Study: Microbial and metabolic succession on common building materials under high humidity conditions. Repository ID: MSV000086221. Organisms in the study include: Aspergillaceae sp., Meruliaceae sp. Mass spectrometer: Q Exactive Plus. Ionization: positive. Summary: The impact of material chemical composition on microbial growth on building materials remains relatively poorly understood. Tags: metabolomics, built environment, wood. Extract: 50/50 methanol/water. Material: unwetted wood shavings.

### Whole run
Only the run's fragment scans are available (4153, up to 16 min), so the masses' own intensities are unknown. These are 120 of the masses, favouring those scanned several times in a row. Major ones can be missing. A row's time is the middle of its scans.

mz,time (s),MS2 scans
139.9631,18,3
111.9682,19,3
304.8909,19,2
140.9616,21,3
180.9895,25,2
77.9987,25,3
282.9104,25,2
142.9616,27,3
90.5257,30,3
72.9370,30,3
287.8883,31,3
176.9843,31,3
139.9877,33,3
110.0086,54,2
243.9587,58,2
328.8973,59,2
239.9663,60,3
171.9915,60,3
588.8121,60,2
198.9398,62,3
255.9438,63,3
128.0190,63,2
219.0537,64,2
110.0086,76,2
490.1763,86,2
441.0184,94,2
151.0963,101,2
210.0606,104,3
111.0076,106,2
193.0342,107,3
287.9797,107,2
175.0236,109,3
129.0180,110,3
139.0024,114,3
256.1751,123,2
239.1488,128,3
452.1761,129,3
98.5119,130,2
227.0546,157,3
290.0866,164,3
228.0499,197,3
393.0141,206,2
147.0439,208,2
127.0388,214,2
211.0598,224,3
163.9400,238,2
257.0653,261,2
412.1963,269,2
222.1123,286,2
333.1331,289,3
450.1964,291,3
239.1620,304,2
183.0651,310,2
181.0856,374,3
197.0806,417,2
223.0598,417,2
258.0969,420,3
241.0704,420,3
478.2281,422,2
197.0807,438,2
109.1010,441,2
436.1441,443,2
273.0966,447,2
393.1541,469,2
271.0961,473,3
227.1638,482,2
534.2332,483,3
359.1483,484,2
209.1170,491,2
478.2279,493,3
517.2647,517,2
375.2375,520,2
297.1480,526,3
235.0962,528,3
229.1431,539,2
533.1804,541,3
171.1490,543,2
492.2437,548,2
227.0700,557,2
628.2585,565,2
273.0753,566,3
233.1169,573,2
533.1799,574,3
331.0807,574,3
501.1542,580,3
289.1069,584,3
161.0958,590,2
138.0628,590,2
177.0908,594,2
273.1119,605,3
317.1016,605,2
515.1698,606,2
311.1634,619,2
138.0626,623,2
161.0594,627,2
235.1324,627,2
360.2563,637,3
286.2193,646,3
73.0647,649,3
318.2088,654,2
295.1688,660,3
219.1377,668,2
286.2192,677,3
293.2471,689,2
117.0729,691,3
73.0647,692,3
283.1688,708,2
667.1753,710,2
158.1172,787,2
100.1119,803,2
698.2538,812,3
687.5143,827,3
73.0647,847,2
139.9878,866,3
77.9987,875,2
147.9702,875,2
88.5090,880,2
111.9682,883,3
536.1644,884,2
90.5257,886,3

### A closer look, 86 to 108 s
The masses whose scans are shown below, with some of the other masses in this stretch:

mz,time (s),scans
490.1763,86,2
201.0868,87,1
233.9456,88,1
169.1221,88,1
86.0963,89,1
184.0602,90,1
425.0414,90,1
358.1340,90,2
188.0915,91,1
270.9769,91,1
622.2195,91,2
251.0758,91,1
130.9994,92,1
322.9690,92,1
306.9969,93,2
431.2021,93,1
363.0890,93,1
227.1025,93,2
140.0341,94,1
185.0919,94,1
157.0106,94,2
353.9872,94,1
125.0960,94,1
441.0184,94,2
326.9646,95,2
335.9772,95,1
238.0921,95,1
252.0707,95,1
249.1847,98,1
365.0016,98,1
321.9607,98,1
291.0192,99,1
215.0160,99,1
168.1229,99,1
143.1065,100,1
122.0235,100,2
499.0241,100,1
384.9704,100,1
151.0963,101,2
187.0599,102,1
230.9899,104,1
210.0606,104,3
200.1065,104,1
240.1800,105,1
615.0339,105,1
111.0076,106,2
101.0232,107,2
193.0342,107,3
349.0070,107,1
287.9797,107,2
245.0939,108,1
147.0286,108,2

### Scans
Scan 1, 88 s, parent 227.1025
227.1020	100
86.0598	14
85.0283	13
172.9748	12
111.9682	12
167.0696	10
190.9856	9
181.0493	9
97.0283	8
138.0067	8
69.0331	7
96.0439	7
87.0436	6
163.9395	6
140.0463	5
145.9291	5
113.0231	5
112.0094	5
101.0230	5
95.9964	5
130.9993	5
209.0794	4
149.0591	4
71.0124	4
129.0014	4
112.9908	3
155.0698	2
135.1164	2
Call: Tentative composition C10H15N2O4+.
Peaks: m/z 227.1020 C10H15N2O4+ precursor; m/z 181.0493 C9H9O4+ (loss of CH6N2); m/z 167.0696 C9H11O3+ (loss of CH4N2O); m/z 155.0698 C8H11O3+ (loss of C2H4N2O); m/z 149.0591 C9H9O2+ (loss of CH6N2O2); m/z 140.0463 C7H8O3+•; m/z 113.0231 C5H5O3+ (loss of C5H10N2O); m/z 101.0230 C4H5O3+ (loss of C6H10N2O); m/z 97.0283 C5H5O2+ (loss of C5H10N2O2); m/z 96.0439 C5H6NO+ (loss of C5H9NO3); m/z 87.0436 C4H7O2+ (loss of C6H8N2O2); m/z 86.0598 C4H8NO+ (loss of C6H7NO3); m/z 85.0283 C4H5O2+ (loss of C6H10N2O2); m/z 71.0124 C3H3O2+ (loss of C7H12N2O2); m/z 69.0331 C4H5O+ (loss of C6H10N2O3)

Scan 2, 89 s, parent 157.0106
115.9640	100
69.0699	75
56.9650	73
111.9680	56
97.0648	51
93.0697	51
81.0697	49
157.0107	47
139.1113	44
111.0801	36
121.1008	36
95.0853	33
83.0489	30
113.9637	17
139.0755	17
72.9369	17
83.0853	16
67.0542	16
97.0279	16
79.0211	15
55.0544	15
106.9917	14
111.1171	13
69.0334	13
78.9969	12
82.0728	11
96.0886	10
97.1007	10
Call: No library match. No confident formula.

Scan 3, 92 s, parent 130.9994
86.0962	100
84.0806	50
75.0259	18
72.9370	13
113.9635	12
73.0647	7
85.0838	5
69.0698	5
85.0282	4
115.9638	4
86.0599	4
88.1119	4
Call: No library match. No confident formula.

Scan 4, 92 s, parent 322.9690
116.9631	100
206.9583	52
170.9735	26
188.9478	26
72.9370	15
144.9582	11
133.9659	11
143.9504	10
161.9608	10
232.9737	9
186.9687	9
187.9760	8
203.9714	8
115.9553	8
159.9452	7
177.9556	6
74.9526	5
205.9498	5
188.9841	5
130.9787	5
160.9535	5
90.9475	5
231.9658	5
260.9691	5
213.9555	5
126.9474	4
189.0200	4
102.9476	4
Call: Reads as inorganic or metal-containing ion.

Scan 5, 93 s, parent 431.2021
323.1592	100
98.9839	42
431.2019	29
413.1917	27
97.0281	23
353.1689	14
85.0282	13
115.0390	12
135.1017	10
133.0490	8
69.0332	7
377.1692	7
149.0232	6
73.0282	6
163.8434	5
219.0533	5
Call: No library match. No confident formula. Losses from the precursor: H2O to 413.1917. By mass alone: 135.1017 C6H15O3+, 115.0390 C5H7O3+, 85.0282 C4H5O2+, 73.0282 C3H5O2+.

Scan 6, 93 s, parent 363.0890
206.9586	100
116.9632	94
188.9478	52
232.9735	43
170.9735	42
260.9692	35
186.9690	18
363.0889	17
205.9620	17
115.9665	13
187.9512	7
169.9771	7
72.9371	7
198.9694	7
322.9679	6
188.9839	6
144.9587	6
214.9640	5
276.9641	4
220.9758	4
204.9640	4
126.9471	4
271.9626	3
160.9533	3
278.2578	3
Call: Tentative composition C12H20NaO11+. Another ion of the same compound would help confirm this. Much of the strong signal is not assigned to this ion.

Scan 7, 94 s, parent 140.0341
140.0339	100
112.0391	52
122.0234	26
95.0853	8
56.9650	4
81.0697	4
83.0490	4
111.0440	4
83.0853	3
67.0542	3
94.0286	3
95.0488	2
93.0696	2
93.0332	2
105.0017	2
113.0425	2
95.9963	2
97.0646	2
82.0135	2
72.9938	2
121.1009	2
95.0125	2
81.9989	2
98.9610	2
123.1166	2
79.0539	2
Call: Ion formula C6H6NO3+; adduct and structure open. May be an in-source fragment.
Peaks: m/z 140.0339 C6H6NO3+ precursor; m/z 122.0234 C6H4NO2+ (loss of H2O); m/z 112.0391 C5H6NO2+ (loss of CO); m/z 94.0286 C5H4NO+ (loss of CH2O2)

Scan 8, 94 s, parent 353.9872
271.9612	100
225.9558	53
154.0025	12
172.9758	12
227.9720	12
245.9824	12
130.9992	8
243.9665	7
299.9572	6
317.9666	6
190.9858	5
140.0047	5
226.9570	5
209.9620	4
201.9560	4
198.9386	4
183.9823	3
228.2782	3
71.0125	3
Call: Reads as inorganic or metal-containing ion.

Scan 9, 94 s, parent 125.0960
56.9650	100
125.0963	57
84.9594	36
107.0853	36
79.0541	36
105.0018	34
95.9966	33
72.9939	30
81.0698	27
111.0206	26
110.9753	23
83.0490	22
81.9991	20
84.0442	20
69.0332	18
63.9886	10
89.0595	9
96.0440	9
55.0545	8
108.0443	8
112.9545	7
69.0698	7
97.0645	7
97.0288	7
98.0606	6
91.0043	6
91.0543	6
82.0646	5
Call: Ion formula C8H13O+; adduct and structure open. Much of the strong signal is not assigned to this ion.

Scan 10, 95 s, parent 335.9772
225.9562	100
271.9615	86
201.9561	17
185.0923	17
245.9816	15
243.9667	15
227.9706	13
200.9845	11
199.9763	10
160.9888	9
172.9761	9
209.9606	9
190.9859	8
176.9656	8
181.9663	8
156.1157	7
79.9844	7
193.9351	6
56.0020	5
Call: Reads as inorganic or metal-containing ion.

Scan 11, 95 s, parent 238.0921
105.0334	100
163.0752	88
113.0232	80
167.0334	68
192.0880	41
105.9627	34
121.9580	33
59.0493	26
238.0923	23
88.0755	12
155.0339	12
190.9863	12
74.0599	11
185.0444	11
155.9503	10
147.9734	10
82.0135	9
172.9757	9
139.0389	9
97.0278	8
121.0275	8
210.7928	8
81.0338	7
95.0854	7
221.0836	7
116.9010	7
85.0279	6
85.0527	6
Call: C8H16NO7+; most likely C8H12O7 as [M+NH4]+. No structure assigned.
Peaks: m/z 238.0923 C8H16NO7+ precursor; m/z 185.0444 C8H9O5+ (loss of 2 H2O + NH3); m/z 167.0334 C8H7O4+; m/z 155.0339 C7H7O4+; m/z 139.0389 C7H7O3+; m/z 121.0275 C7H5O2+; m/z 113.0232 C5H5O3+; m/z 105.0334 C7H5O+; m/z 97.0278 C5H5O2+; m/z 95.0854 C7H11+ (loss of CH5NO7); m/z 85.0279 C4H5O2+ (loss of C4H11NO5); m/z 81.0338 C5H5O+; m/z 59.0493 C3H7O+ (loss of C5H9NO6)

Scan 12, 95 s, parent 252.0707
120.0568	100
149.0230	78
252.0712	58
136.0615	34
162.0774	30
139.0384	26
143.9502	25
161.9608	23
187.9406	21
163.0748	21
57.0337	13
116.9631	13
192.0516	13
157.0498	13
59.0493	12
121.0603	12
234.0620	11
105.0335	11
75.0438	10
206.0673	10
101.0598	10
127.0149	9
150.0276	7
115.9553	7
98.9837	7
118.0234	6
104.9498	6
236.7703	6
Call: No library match. No confident formula. By mass alone: 136.0615 C5H6N5+, 101.0598 C5H9O2+, 75.0438 C3H7O2+, 59.0493 C3H7O+, 57.0337 C3H5O+. Often a marker: 136.0615 (protonated adenine); isomers are possible.

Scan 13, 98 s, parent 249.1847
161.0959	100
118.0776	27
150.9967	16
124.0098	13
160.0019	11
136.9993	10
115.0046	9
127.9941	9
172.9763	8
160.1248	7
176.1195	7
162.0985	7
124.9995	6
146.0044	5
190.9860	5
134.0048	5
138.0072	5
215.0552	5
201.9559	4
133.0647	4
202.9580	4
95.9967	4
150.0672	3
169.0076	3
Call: Ion formula C16H25O2+; adduct and structure open. May be an in-source fragment.
Peaks: m/z 161.0959 C11H13O+ (loss of C5H12O); m/z 133.0647 C9H9O+ (loss of C7H16O); m/z 118.0776 C9H10+•

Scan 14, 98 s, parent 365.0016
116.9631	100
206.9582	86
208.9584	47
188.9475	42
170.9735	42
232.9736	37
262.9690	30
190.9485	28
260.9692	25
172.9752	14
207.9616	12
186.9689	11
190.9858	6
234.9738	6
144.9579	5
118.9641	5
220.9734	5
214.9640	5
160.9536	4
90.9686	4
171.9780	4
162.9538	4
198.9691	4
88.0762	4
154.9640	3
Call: Reads as inorganic or metal-containing ion.

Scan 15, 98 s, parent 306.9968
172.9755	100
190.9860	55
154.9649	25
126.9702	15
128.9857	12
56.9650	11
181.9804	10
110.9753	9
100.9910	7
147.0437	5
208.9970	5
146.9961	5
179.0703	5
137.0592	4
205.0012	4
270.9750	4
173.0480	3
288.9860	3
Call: Reads as inorganic or metal-containing ion.

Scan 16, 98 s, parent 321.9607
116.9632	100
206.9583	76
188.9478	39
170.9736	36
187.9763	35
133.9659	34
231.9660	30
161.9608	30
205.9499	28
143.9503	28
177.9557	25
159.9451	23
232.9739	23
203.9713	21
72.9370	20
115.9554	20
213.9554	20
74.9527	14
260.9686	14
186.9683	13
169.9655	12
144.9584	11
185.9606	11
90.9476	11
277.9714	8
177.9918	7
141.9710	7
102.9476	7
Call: Reads as inorganic or metal-containing ion.

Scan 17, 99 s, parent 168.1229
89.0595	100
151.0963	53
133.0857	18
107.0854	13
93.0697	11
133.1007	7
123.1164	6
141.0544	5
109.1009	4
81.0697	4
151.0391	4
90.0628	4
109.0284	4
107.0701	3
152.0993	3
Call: [M+NH4]+ of C6H14O4, probably Triethylene glycol, OCCOCCOCCO. Class: Organooxygen compounds.
Chance of each structure for C6H14O4 [M+NH4]+: Triethylene glycol, OCCOCCOCCO (0.77); not listed (0.23)
Peaks: m/z 151.0963 C6H15O4+ (loss of NH3); m/z 133.0857 C6H13O3+ (loss of H2O + NH3); m/z 89.0595 C4H9O2+

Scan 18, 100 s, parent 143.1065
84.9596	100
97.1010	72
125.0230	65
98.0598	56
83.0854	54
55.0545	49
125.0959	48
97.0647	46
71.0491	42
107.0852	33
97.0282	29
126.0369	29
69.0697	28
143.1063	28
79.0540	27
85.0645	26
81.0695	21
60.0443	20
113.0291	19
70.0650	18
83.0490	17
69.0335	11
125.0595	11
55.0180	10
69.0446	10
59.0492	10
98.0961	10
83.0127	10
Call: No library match. No confident formula. Losses from the precursor: H2O to 125.0959, CH2O2 to 97.1010, C2H6O to 97.0647, C2H4O2 to 83.0854. By mass alone: 125.0959 C8H13O+, 98.0961 C6H12N+, 97.1010 C7H13+, 97.0647 C6H9O+, 83.0854 C6H11+, 83.0490 C5H7O+, 81.0695 C6H9+, 71.0491 C4H7O+, 70.0650 C4H8N+, 69.0697 C5H9+, 69.0446 C3H5N2+, 69.0335 C4H5O+, 59.0492 C3H7O+, 55.0545 C4H7+, 55.0180 C3H3O+. Often a marker: 70.0650 (proline immonium); isomers are possible.

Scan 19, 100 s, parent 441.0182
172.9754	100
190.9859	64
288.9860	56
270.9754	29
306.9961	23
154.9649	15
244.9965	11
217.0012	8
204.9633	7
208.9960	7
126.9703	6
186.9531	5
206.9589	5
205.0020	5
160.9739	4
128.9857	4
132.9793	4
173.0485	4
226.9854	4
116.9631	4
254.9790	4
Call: Reads as inorganic or metal-containing ion.

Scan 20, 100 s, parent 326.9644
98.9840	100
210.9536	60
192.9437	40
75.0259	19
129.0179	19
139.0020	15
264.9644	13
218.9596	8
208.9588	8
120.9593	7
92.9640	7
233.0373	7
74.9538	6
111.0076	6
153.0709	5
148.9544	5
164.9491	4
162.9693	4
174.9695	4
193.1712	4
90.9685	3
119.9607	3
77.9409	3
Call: Reads as inorganic or metal-containing ion.

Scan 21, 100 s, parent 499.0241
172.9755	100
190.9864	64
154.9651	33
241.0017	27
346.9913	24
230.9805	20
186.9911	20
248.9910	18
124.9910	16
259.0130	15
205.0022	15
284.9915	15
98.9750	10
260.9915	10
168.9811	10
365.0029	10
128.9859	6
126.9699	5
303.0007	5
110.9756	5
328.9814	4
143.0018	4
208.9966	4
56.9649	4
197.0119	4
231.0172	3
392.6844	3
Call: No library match. Ranked ion formulas (unconfirmed): C12H21O17P2+, score 0.32.

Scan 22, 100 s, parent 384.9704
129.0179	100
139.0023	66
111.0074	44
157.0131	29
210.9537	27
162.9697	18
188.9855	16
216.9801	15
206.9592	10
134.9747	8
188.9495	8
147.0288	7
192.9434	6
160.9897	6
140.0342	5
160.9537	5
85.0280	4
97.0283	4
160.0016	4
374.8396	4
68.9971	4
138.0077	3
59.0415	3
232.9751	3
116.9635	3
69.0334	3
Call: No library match. Ranked ion formulas (unconfirmed): C10H9O14S+, score 0.12. By mass alone: 140.0342 C6H6NO3+, 111.0074 C5H3O3+.

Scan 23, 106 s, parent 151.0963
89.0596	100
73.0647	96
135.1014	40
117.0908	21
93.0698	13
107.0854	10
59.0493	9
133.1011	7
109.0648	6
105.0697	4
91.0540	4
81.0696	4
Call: Elutes with scan 17, and the two masses fit one molecule, C6H14O4, as [M+NH4]+ there and [M+H]+ here. So this ion is probably C6H15O4+.
Chance of each structure for C6H14O4 [M+H]+: Triethylene glycol, OCCOCCOCCO (0.37); 1-ethoxy-2-(2-hydroperoxyethoxy)ethane, CCOCCOCCOO (0.13); not listed (0.50)
Peaks: m/z 89.0596 C4H9O2+ (loss of C2H6O2); m/z 73.0647 C4H9O+ (loss of C2H6O3); m/z 59.0493 C3H7O+ (loss of C3H8O3)

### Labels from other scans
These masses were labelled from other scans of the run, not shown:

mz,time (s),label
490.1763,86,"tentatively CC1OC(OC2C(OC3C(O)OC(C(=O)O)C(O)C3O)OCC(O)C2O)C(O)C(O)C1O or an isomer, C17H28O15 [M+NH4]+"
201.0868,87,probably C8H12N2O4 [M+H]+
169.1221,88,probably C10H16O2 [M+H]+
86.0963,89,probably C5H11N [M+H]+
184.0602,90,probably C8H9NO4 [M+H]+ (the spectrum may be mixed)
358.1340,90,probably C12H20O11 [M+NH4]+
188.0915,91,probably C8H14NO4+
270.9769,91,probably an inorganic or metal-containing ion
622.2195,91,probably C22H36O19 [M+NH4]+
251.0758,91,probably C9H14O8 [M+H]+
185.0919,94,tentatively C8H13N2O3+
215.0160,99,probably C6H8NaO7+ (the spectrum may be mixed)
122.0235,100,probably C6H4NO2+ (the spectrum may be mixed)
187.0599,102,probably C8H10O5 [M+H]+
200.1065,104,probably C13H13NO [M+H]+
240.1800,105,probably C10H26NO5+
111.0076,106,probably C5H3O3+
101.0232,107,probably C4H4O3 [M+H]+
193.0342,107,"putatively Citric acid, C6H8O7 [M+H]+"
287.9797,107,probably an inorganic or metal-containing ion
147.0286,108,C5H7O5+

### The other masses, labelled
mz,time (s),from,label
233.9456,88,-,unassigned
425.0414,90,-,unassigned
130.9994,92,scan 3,unassigned
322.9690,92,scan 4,probably an inorganic or metal-containing ion
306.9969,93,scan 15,probably an inorganic or metal-containing ion
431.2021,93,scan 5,unassigned
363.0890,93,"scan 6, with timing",probably [M+Na]+ of the molecule that gives 358.1340 (C12H20O11)
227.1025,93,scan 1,tentatively C10H15N2O4+
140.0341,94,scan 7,C6H6NO3+
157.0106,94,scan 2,unassigned
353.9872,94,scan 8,probably an inorganic or metal-containing ion
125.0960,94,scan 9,probably C8H13O+ (the spectrum may be mixed)
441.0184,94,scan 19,probably an inorganic or metal-containing ion
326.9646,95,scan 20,probably an inorganic or metal-containing ion
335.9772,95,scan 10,probably an inorganic or metal-containing ion
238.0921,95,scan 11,probably C8H12O7 [M+NH4]+
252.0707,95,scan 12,unassigned
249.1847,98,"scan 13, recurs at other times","C16H25O2+ (perhaps background, or a peak's tail)"
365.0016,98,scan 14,probably an inorganic or metal-containing ion
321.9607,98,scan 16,probably an inorganic or metal-containing ion
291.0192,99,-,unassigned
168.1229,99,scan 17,"likely Triethylene glycol, C6H14O4 [M+NH4]+, usually a lab contaminant"
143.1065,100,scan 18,unassigned
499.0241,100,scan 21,unassigned
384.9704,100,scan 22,unassigned
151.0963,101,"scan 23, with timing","probably [M+H]+ of the molecule that gives 168.1229 (likely Triethylene glycol), usually a lab contaminant"
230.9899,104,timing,probably [M+K]+ of the molecule that gives 193.0342 (putatively Citric acid)
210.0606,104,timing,probably [M+NH4]+ of the molecule that gives 193.0342 (putatively Citric acid)
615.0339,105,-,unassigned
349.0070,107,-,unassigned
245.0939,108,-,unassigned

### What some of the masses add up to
- At 90 s, 2 masses probably come from one molecule, C12H20O11: 358.1340 [M+NH4]+ and 363.0890 [M+Na]+.
- At 99 s, 2 masses probably come from one molecule, likely Triethylene glycol (C6H14O4), usually a lab contaminant: 168.1229 [M+NH4]+ and 151.0963 [M+H]+.
- At 107 s, 3 masses probably come from one molecule, putatively Citric acid (C6H8O7): 193.0342 [M+H]+, 210.0606 [M+NH4]+ and 230.9899 [M+K]+.